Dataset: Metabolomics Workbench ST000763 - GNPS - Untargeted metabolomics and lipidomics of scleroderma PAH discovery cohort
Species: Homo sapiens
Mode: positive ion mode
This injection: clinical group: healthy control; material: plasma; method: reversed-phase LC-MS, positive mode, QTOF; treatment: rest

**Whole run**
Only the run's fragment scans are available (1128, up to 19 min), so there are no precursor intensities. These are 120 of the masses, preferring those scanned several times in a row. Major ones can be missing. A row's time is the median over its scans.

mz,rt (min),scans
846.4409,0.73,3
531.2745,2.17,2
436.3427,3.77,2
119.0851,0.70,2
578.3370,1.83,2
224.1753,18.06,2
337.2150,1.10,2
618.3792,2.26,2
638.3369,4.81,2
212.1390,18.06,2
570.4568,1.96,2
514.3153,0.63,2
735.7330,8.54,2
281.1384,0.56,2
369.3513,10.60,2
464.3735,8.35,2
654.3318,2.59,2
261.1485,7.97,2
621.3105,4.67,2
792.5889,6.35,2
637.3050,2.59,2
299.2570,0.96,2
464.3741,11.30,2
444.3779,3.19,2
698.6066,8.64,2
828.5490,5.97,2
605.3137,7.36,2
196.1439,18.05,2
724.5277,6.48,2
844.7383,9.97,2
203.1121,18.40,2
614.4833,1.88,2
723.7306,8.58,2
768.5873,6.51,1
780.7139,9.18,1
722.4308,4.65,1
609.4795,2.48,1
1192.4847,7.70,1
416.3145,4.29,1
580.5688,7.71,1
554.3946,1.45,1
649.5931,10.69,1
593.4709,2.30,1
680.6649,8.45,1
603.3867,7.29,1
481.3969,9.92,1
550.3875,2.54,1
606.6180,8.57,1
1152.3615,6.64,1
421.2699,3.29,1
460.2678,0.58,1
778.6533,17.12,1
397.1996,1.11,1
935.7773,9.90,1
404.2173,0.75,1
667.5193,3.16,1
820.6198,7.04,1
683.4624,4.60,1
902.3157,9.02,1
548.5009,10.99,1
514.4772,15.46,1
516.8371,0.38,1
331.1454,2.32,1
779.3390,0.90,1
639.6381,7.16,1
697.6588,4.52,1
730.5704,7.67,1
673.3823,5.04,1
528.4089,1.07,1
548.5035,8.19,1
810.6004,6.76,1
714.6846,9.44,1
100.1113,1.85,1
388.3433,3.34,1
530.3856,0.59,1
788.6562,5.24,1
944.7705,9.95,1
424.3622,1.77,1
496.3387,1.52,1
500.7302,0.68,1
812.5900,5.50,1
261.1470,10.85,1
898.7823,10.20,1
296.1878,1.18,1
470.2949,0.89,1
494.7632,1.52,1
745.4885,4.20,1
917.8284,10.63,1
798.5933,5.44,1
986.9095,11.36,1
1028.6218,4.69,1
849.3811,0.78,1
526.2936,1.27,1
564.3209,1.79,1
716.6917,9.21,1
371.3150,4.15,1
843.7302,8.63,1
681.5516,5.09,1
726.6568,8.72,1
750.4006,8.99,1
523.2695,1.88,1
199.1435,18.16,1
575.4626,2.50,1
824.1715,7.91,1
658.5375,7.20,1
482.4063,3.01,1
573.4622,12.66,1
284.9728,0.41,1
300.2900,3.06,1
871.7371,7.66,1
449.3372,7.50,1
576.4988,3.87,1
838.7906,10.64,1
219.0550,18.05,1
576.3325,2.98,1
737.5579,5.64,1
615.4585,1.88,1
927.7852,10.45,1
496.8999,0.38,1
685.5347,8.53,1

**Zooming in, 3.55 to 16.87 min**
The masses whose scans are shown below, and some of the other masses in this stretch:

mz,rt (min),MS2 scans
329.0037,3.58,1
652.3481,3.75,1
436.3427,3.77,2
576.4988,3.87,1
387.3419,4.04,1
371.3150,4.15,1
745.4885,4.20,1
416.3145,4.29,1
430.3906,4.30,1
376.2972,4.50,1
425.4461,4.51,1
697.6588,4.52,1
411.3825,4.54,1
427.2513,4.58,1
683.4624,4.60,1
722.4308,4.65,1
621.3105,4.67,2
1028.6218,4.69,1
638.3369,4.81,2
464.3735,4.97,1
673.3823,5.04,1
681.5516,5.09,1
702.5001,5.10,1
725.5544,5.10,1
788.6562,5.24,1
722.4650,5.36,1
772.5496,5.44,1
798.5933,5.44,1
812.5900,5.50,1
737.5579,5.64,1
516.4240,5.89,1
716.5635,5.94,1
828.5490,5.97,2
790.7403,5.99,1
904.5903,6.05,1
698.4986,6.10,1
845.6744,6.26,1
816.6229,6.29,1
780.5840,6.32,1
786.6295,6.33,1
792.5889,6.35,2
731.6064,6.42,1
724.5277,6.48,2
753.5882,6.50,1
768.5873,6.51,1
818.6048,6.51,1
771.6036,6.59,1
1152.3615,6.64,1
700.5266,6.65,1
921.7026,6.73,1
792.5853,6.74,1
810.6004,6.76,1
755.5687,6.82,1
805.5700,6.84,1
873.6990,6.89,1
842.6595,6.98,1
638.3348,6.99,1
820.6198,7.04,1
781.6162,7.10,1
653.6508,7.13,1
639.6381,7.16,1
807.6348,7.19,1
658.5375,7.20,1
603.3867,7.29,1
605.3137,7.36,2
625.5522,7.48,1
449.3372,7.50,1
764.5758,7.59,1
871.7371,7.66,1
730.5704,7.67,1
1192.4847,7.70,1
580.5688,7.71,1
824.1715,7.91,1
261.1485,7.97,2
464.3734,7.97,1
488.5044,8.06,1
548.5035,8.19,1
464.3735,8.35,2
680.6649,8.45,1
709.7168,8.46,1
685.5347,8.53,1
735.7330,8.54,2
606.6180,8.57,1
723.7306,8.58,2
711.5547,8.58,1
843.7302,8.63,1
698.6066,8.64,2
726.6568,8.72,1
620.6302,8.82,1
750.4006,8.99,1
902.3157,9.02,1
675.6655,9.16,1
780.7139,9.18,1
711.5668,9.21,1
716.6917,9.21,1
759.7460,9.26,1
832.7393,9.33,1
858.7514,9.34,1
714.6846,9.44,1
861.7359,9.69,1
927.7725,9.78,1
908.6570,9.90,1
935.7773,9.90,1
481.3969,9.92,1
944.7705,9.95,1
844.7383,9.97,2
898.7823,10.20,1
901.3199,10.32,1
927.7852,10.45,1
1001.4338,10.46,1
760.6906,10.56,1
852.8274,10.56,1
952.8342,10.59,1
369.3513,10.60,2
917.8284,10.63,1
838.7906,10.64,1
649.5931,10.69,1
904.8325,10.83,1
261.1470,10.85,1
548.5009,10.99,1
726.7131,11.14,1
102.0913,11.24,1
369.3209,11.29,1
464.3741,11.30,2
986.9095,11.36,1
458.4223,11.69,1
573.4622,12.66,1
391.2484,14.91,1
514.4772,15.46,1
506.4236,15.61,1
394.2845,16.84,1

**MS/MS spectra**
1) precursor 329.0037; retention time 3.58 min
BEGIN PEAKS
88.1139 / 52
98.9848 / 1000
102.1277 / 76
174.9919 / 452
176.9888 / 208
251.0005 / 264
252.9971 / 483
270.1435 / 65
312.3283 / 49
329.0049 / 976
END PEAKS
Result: C10H14KN2O4S2+; most likely C10H14N2O4S2 as [M+K]+. No structure assigned. This scan alone may not settle the call. (p = 0.91).
Peak assignments: m/z 98.9848 C2H4KO2+; m/z 176.9888 C6H6KN2S+; m/z 251.0005 C9H10KNO3S+•; m/z 329.0049 C10H14KN2O4S2+ (precursor)

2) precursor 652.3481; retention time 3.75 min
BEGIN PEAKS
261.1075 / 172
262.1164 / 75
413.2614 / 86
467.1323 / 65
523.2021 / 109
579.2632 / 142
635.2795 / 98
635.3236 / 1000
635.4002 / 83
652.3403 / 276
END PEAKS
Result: Best ion formula, uncertain: C34H56NO7P2+. (p = 0.57).
Peak assignments: m/z 523.2021 C26H37O7P2+; m/z 579.2632 C30H45O7P2+; m/z 635.3236 C34H53O7P2+

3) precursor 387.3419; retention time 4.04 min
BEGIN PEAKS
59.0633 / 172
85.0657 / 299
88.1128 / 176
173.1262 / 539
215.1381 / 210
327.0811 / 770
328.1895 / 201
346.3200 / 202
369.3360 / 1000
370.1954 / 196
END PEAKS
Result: Fragments with one fitting formula: 88.1128 C5H14N+, 85.0657 C5H9O+.

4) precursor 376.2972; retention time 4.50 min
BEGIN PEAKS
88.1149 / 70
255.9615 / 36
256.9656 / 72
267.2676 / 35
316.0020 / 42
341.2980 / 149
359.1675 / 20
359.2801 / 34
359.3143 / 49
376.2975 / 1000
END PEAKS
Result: No confident match or formula.

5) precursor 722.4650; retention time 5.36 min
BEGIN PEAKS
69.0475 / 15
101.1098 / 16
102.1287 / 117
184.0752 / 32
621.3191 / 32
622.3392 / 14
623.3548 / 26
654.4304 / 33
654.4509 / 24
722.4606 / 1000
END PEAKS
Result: Fragments with one fitting formula: 102.1287 C6H16N+.

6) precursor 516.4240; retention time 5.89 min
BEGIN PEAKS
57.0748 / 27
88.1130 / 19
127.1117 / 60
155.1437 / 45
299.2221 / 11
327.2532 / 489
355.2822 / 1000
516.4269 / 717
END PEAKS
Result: Composition C29H58NO6+; not identified further.

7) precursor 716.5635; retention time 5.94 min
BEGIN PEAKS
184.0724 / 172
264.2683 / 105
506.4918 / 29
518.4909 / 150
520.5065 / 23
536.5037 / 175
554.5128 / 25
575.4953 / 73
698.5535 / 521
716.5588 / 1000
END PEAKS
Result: Mass differences fit H2O to 698.5535, C6H12O6 to 536.5037.

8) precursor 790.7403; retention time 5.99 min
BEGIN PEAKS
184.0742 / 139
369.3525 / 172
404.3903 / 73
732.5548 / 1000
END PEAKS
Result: Best ion formula, uncertain: C54H96NO2+. Some main peaks are unassigned, so the spectrum may be mixed.

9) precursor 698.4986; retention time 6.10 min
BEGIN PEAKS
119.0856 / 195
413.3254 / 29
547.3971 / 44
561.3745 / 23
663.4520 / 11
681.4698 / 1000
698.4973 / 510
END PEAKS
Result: Best ion formula, uncertain: C42H68NO7+. (p = 0.58).
Candidates for C42H64O7 [M+NH4]+, with the chance of each: CCCCCCCCCCCCCCCCCC(=O)OCC(O)C1OC(c2ccc(C)c(C)c2)OC2COC(c3ccc(C)c(C)c3)OC21, p=14%; none of these, p=86%
Peak assignments: m/z 119.0856 C9H11+; m/z 547.3971 C33H55O6+; m/z 681.4698 C42H65O7+; m/z 698.4973 C42H68NO7+ (precursor)

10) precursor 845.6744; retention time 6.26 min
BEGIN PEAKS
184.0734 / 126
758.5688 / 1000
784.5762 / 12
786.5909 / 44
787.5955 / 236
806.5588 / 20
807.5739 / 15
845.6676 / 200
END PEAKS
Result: Best ion formula, uncertain: C47H94N2O8P+.
Peak assignments: m/z 184.0734 C5H15NO4P+; m/z 758.5688 C42H81NO8P+; m/z 787.5955 C43H84N2O8P+; m/z 845.6676 C47H94N2O8P+ (precursor)

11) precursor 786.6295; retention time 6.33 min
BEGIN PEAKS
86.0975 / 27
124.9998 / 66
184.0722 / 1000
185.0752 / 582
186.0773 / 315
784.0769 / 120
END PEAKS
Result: Best ion formula, uncertain: C45H87NO7P+. What was isolated is the M+2 isotope of that ion.

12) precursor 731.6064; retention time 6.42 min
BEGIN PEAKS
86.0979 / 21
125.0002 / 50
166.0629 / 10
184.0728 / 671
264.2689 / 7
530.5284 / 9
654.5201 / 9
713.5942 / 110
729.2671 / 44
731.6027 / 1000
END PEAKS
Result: Lipid: SM 36:1;O2 (C41H83N2O6P, [M+H]+). Sum composition; the individual chains are not resolved.
Peak assignments: m/z 125.0002 C2H6O4P+; m/z 184.0728 C5H15NO4P+; m/z 713.5942 C41H82N2O5P+; m/z 731.6027 C41H84N2O6P+ (precursor)

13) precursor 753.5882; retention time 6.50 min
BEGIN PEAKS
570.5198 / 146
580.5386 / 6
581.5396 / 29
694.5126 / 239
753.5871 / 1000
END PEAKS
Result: Elutes with scan 12, and together they fit one molecule, C41H83N2O6P, as [M+H]+ there and [M+Na]+ here. That would make the ion C41H83N2NaO6P+.
Peak assignments: m/z 694.5126 C38H74NNaO6P+; m/z 753.5871 C41H83N2NaO6P+ (precursor)

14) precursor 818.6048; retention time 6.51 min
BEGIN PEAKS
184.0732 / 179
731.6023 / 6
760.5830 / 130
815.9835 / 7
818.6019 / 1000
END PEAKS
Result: C48H85NO7P+; most likely C48H84NO7P as [M+H]+. No structure assigned. (p = 0.80).
Peak assignments: m/z 184.0732 C5H15NO4P+; m/z 818.6019 C48H85NO7P+ (precursor)

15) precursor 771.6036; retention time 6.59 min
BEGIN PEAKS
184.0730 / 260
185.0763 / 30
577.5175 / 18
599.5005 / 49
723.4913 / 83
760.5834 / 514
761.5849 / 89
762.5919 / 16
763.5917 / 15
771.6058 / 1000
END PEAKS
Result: Best ion formula, uncertain: C43H84N2O7P+. Another ion of the same compound would help confirm this.

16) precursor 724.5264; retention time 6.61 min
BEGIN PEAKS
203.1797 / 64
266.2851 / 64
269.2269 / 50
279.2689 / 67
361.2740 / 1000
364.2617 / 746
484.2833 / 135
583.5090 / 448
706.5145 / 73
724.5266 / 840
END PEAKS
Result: Tentatively the lipid PE O-36:5 (C41H74NO7P, [M+H]+). (p = 0.59).
Peak assignments: m/z 203.1797 C15H23+; m/z 266.2851 C18H36N+; m/z 269.2269 C20H29+; m/z 279.2689 C19H35O+; m/z 361.2740 C23H37O3+; m/z 484.2833 C25H43NO6P+; m/z 583.5090 C39H67O3+; m/z 706.5145 C41H73NO6P+; m/z 724.5266 C41H75NO7P+ (precursor)

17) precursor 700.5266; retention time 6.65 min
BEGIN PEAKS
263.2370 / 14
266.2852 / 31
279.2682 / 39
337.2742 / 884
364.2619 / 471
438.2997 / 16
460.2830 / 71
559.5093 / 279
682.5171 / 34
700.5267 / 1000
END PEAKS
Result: Tentatively the lipid PE O-34:3 (C39H74NO7P, [M+H]+). (p = 0.58).
Peak assignments: m/z 279.2682 C19H35O+; m/z 337.2742 C21H37O3+; m/z 460.2830 C23H43NO6P+; m/z 559.5093 C37H67O3+; m/z 700.5267 C39H75NO7P+ (precursor)

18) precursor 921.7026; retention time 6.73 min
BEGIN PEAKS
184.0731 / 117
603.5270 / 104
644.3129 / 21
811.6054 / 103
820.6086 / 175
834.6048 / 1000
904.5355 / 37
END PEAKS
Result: Best ion formula, uncertain: C53H98N2O8P+.
Peak assignments: m/z 184.0731 C5H15NO4P+; m/z 811.6054 C50H84O6P+; m/z 834.6048 C48H85NO8P+

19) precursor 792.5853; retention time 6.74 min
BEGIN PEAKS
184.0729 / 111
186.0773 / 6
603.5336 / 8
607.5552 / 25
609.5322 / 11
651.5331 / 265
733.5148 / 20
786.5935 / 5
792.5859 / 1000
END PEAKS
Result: Tentatively the lipid PC O-38:6 (C46H82NO7P, [M+H]+). (p = 0.57).
Peak assignments: m/z 184.0729 C5H15NO4P+; m/z 733.5148 C43H74O7P+; m/z 792.5859 C46H83NO7P+ (precursor)

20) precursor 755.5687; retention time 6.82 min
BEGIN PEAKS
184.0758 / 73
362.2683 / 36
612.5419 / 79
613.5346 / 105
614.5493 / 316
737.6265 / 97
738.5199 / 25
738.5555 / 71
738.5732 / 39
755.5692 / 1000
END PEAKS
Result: Best ion formula, uncertain: C42H80N2O7P+. Another ion of the same compound would help confirm this. (p = 0.82).
Peak assignments: m/z 184.0758 C12H10NO+; m/z 362.2683 C22H36NO3+; m/z 614.5493 C40H72NO3+; m/z 755.5692 C42H80N2O7P+ (precursor)

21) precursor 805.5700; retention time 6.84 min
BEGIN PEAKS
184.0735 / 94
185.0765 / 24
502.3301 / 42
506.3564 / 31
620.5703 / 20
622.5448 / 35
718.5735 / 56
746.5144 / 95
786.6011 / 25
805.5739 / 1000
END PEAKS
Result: Best ion formula, uncertain: C42H82N2O10P+. Another ion of the same compound would help confirm this. (p = 0.50).
Peak assignments: m/z 184.0735 C5H15NO4P+; m/z 502.3301 C26H49NO6P+; m/z 718.5735 C40H81NO7P+; m/z 746.5144 C40H75O10P+•; m/z 805.5739 C42H82N2O10P+ (precursor)

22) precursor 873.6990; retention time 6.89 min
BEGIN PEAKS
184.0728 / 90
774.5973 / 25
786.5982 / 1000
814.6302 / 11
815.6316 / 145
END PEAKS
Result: C49H98N2O8P+; most likely C49H94NO8P as [M+NH4]+. No structure assigned. (p = 0.86). Class: Glycerophospholipids.
Peak assignments: m/z 184.0728 C5H15NO4P+; m/z 786.5982 C44H85NO8P+; m/z 815.6316 C45H88N2O8P+

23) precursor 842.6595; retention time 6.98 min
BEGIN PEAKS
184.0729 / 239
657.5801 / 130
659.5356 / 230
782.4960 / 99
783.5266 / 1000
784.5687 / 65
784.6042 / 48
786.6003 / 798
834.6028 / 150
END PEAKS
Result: Best ion formula, uncertain: C48H93NO8P+. (p = 0.83).
Peak assignments: m/z 184.0729 C5H15NO4P+; m/z 657.5801 C43H77O4+; m/z 659.5356 C38H76O6P+; m/z 786.6003 C44H85NO8P+

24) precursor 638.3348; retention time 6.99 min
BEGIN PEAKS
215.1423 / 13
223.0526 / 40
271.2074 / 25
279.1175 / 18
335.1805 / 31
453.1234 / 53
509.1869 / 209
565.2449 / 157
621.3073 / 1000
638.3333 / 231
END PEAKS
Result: Best ion formula, uncertain: C33H54NO7P2+. (p = 0.59).
Candidates for C33H50O7P2 [M+NH4]+, with the chance of each: CC(C)(C)c1ccc(OP2OCC3(CO2)COP(=O)(Oc2ccc(C(C)(C)C)cc2C(C)(C)C)OC3)c(C(C)(C)C)c1, p=39%; none of these, p=61%
Peak assignments: m/z 223.0526 C11H12O3P+; m/z 453.1234 C21H27O7P2+; m/z 509.1869 C25H35O7P2+; m/z 565.2449 C29H43O7P2+; m/z 621.3073 C33H51O7P2+; m/z 638.3333 C33H54NO7P2+ (precursor)

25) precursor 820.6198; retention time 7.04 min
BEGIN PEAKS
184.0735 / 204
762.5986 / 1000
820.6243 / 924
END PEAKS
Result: Best ion formula, uncertain: C48H87NO7P+. This scan alone may not settle the call.

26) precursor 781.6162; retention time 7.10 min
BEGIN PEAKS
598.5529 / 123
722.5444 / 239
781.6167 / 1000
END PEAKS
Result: C43H87N2NaO6P+; most likely C43H87N2O6P as [M+Na]+. No structure assigned. (p = 0.90). Class: Sphingolipids.
Peak assignments: m/z 722.5444 C40H78NNaO6P+; m/z 781.6167 C43H87N2NaO6P+ (precursor)

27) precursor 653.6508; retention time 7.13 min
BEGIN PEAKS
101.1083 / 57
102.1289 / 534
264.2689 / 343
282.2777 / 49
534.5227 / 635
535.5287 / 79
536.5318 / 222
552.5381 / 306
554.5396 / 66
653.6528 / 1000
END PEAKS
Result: Fragments with one fitting formula: 102.1289 C6H16N+, 101.1083 C5H13N2+.

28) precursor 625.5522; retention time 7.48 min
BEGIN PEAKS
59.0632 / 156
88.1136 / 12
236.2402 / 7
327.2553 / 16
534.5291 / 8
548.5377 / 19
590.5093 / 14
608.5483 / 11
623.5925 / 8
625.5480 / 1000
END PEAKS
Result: Composition C37H73N2O5+; not identified further. Another ion of the same compound would help confirm this.

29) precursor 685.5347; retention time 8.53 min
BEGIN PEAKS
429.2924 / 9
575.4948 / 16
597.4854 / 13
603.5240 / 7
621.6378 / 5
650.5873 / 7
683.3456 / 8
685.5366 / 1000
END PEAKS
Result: Best ion formula, uncertain: C41H74NaO6+. Another ion of the same compound would help confirm this.

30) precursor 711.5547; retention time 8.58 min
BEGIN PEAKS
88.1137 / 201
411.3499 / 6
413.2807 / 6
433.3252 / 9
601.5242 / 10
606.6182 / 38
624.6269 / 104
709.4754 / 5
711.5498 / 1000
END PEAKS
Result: Best ion formula, uncertain: C43H76NaO6+. Another ion of the same compound would help confirm this.

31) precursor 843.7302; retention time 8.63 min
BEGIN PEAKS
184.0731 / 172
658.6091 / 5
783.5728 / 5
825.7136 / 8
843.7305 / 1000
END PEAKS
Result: Likely the lipid SM 44:1;O2 (C49H99N2O6P, [M+H]+). (p = 0.73).
Peak assignments: m/z 184.0731 C5H15NO4P+; m/z 843.7305 C49H100N2O6P+ (precursor)

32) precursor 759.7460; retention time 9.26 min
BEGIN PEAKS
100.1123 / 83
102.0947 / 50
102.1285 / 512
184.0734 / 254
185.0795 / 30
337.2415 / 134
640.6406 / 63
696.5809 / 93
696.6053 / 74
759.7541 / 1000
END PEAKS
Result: Fragments with one fitting formula: 102.1285 C6H16N+, 100.1123 C6H14N+.

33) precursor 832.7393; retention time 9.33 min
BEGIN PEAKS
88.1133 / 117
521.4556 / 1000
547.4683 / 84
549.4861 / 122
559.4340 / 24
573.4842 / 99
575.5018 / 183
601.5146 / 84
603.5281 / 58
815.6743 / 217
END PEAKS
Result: Composition C52H98NO6+; not identified further. This scan alone may not settle the call. (p = 0.92).
Peak assignments: m/z 521.4556 C33H61O4+; m/z 549.4861 C35H65O4+; m/z 575.5018 C37H67O4+

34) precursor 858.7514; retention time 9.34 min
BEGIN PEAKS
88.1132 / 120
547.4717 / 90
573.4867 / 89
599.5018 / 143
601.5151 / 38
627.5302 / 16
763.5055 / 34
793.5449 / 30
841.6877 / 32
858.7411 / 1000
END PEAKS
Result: Composition C54H100NO6+; not identified further. This scan alone may not settle the call. (p = 0.93).
Peak assignments: m/z 547.4717 C35H63O4+; m/z 573.4867 C37H65O4+; m/z 599.5018 C39H67O4+

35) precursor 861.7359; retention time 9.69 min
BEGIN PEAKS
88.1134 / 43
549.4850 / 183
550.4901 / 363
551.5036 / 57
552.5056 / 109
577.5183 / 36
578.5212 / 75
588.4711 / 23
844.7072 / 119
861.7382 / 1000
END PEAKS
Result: Composition C53H98NO7+; not identified further. What was isolated is the M+1 isotope of that ion.

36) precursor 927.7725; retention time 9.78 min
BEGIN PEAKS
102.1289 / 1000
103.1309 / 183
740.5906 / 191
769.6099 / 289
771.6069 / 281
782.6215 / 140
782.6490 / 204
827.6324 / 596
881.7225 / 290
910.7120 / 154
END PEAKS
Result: Best ion formula, uncertain: C57H103N2O7+. Another ion of the same compound would help confirm this.

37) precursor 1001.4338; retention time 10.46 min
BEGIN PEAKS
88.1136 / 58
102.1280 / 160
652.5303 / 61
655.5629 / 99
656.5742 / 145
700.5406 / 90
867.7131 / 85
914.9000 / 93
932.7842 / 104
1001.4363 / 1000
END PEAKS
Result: Fragments with one fitting formula: 102.1280 C6H16N+.

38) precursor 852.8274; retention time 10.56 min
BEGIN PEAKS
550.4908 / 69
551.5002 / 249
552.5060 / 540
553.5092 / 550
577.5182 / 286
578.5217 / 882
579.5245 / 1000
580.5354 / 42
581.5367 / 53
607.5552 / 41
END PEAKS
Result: Best ion formula, uncertain: C54H108NO5+. What was isolated is the M+2 isotope of that ion.

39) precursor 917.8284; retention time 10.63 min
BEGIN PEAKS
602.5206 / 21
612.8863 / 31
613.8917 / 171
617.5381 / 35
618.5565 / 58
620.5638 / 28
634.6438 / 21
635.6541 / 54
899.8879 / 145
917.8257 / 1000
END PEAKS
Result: Best ion formula, uncertain: C57H109N2O6+. Another ion of the same compound would help confirm this.

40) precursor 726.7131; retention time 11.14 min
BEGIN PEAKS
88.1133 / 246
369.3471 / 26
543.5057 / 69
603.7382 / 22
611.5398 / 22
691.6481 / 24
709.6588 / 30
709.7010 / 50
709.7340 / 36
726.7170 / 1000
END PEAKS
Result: Best ion formula, uncertain: C49H92NO2+.

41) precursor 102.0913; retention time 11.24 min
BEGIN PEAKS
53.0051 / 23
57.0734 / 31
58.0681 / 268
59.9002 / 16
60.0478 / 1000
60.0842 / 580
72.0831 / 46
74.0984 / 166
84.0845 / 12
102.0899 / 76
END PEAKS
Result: Best ion formula, uncertain: C5H12NO+. Some main peaks are unassigned, so the spectrum may be mixed.

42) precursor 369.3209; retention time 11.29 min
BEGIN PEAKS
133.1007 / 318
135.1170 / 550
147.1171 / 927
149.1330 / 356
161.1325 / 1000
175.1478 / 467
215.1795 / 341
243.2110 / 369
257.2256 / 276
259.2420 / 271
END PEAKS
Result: Fragments with one fitting formula: 161.1325 C12H17+, 149.1330 C11H17+, 147.1171 C11H15+, 135.1170 C10H15+, 133.1007 C10H13+.

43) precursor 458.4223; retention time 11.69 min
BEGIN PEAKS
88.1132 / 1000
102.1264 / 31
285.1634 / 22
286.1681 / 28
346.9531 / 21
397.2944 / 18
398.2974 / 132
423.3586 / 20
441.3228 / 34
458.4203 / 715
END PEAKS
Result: Formula candidates: C27H56NO4+ 0.19. Fragments with one fitting formula: 88.1132 C5H14N+.

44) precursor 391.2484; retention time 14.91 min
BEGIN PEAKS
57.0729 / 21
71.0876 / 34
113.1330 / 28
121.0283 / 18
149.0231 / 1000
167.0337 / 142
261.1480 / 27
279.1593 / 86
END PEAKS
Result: Formula candidates: C23H35O5+ 0.75. If right, neutral C23H34O5, [M+H]+. Assuming C23H35O5+: assigned product ions: 279.1593 C16H23O4+, 167.0337 C8H7O4+, 149.0231 C8H5O3+.

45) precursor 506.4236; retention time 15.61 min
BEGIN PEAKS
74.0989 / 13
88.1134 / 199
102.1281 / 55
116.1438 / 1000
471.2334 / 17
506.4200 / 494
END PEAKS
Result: Fragments with one fitting formula: 116.1438 C7H18N+, 102.1281 C6H16N+.

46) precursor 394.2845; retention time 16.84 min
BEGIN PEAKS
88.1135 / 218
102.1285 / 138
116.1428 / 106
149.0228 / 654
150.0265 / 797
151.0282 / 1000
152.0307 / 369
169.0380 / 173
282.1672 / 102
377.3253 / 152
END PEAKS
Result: Fragments with one fitting formula: 116.1428 C7H18N+, 102.1285 C6H16N+.

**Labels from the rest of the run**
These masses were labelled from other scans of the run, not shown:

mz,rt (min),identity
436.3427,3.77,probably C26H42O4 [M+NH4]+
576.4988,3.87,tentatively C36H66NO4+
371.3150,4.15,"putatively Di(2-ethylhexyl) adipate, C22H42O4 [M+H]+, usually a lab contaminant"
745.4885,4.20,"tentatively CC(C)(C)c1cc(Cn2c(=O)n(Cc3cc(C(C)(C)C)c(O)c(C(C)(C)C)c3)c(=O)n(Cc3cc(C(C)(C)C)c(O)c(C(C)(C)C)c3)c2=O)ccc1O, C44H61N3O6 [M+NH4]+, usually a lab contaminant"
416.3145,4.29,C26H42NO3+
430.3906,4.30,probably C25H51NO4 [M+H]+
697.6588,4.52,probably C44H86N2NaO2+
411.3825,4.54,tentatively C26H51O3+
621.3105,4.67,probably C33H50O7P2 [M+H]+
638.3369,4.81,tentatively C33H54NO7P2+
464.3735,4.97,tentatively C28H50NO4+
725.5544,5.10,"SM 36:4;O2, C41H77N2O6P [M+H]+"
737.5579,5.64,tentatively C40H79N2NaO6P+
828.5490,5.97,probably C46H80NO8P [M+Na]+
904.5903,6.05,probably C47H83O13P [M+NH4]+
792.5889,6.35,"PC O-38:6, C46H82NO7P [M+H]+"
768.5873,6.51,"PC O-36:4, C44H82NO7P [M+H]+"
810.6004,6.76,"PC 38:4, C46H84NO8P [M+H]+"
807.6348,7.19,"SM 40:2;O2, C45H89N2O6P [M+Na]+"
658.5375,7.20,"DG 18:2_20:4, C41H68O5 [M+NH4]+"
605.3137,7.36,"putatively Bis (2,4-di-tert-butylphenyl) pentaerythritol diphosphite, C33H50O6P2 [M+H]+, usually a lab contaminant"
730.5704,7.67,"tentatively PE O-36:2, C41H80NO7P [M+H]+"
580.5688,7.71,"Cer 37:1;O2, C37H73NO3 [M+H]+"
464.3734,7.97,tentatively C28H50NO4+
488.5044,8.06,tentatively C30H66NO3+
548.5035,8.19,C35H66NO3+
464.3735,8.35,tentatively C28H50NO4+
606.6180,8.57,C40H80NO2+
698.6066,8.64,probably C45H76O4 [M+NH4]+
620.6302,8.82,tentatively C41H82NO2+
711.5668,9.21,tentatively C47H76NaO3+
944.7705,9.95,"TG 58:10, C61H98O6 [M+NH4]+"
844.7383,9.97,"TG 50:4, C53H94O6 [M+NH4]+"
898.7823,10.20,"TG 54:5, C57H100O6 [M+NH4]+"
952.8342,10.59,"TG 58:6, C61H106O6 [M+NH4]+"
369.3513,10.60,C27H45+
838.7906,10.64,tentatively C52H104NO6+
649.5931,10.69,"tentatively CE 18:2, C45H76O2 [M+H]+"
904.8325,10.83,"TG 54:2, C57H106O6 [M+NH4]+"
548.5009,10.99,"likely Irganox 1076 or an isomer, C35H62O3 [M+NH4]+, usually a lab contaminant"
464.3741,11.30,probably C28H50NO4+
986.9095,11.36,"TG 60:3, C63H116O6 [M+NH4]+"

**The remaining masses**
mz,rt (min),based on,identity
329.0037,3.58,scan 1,probably C10H14N2O4S2 [M+K]+
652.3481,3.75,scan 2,tentatively C34H56NO7P2+
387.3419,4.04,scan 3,unknown
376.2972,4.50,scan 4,unknown
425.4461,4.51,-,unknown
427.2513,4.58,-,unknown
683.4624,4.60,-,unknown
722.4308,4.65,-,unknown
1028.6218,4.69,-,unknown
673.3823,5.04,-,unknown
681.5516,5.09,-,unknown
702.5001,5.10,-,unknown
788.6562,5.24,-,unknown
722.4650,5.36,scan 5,unknown
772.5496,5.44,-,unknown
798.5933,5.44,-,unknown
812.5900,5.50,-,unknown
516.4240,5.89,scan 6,probably C29H58NO6+
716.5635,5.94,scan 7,unknown
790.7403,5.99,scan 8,tentatively C54H96NO2+ (the spectrum may be mixed)
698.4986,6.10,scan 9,tentatively C42H68NO7+
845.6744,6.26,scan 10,tentatively C47H94N2O8P+
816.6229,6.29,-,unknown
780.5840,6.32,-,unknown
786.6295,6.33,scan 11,perhaps an isotope peak of C45H87NO7P+
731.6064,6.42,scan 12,"SM 36:1;O2, C41H83N2O6P [M+H]+"
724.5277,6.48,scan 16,"tentatively PE O-36:5, C41H74NO7P [M+H]+"
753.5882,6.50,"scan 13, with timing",probably [M+Na]+ of the molecule that gives 731.6064 (SM 36:1;O2)
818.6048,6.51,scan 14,probably C48H84NO7P [M+H]+
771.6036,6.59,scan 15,tentatively C43H84N2O7P+
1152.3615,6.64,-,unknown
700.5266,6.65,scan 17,"tentatively PE O-34:3, C39H74NO7P [M+H]+"
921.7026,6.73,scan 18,tentatively C53H98N2O8P+
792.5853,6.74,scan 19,"tentatively PC O-38:6, C46H82NO7P [M+H]+"
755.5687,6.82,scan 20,tentatively C42H80N2O7P+
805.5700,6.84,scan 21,tentatively C42H82N2O10P+
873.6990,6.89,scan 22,probably C49H94NO8P [M+NH4]+
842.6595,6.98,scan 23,tentatively C48H93NO8P+
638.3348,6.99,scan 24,tentatively C33H54NO7P2+
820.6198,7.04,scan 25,tentatively C48H87NO7P+
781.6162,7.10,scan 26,probably C43H87N2O6P [M+Na]+
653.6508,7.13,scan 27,unknown
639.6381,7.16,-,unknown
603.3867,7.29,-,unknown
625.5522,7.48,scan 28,probably C37H73N2O5+
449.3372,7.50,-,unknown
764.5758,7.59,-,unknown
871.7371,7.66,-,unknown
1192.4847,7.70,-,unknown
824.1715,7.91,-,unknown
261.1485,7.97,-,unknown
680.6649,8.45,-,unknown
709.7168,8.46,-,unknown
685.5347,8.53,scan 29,tentatively C41H74NaO6+
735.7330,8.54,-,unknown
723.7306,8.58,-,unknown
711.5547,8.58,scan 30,tentatively C43H76NaO6+
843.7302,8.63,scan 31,"likely SM 44:1;O2, C49H99N2O6P [M+H]+"
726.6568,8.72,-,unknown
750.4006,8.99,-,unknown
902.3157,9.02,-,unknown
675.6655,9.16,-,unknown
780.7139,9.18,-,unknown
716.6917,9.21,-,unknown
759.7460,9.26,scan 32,unknown
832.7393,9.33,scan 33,probably C52H98NO6+
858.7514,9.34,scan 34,probably C54H100NO6+
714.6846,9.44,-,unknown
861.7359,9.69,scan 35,perhaps an isotope peak of C53H98NO7+
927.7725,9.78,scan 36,tentatively C57H103N2O7+
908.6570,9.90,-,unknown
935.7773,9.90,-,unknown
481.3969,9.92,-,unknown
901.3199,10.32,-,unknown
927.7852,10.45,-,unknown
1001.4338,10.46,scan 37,unknown
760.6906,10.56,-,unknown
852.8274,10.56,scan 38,perhaps an isotope peak of C54H108NO5+
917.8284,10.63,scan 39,tentatively C57H109N2O6+
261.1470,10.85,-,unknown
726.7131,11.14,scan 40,tentatively C49H92NO2+
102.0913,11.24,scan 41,tentatively C5H12NO+ (the spectrum may be mixed)
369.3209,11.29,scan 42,unknown
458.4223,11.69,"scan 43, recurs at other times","unknown (perhaps background, or a peak's tail)"
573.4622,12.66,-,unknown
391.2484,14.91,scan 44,unknown
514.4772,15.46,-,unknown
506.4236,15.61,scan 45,unknown
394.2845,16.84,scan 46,unknown

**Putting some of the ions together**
- At 6.42 min, 2 masses probably come from one molecule, SM 36:1;O2 (C41H83N2O6P): 731.6064 [M+H]+ and 753.5882 [M+Na]+.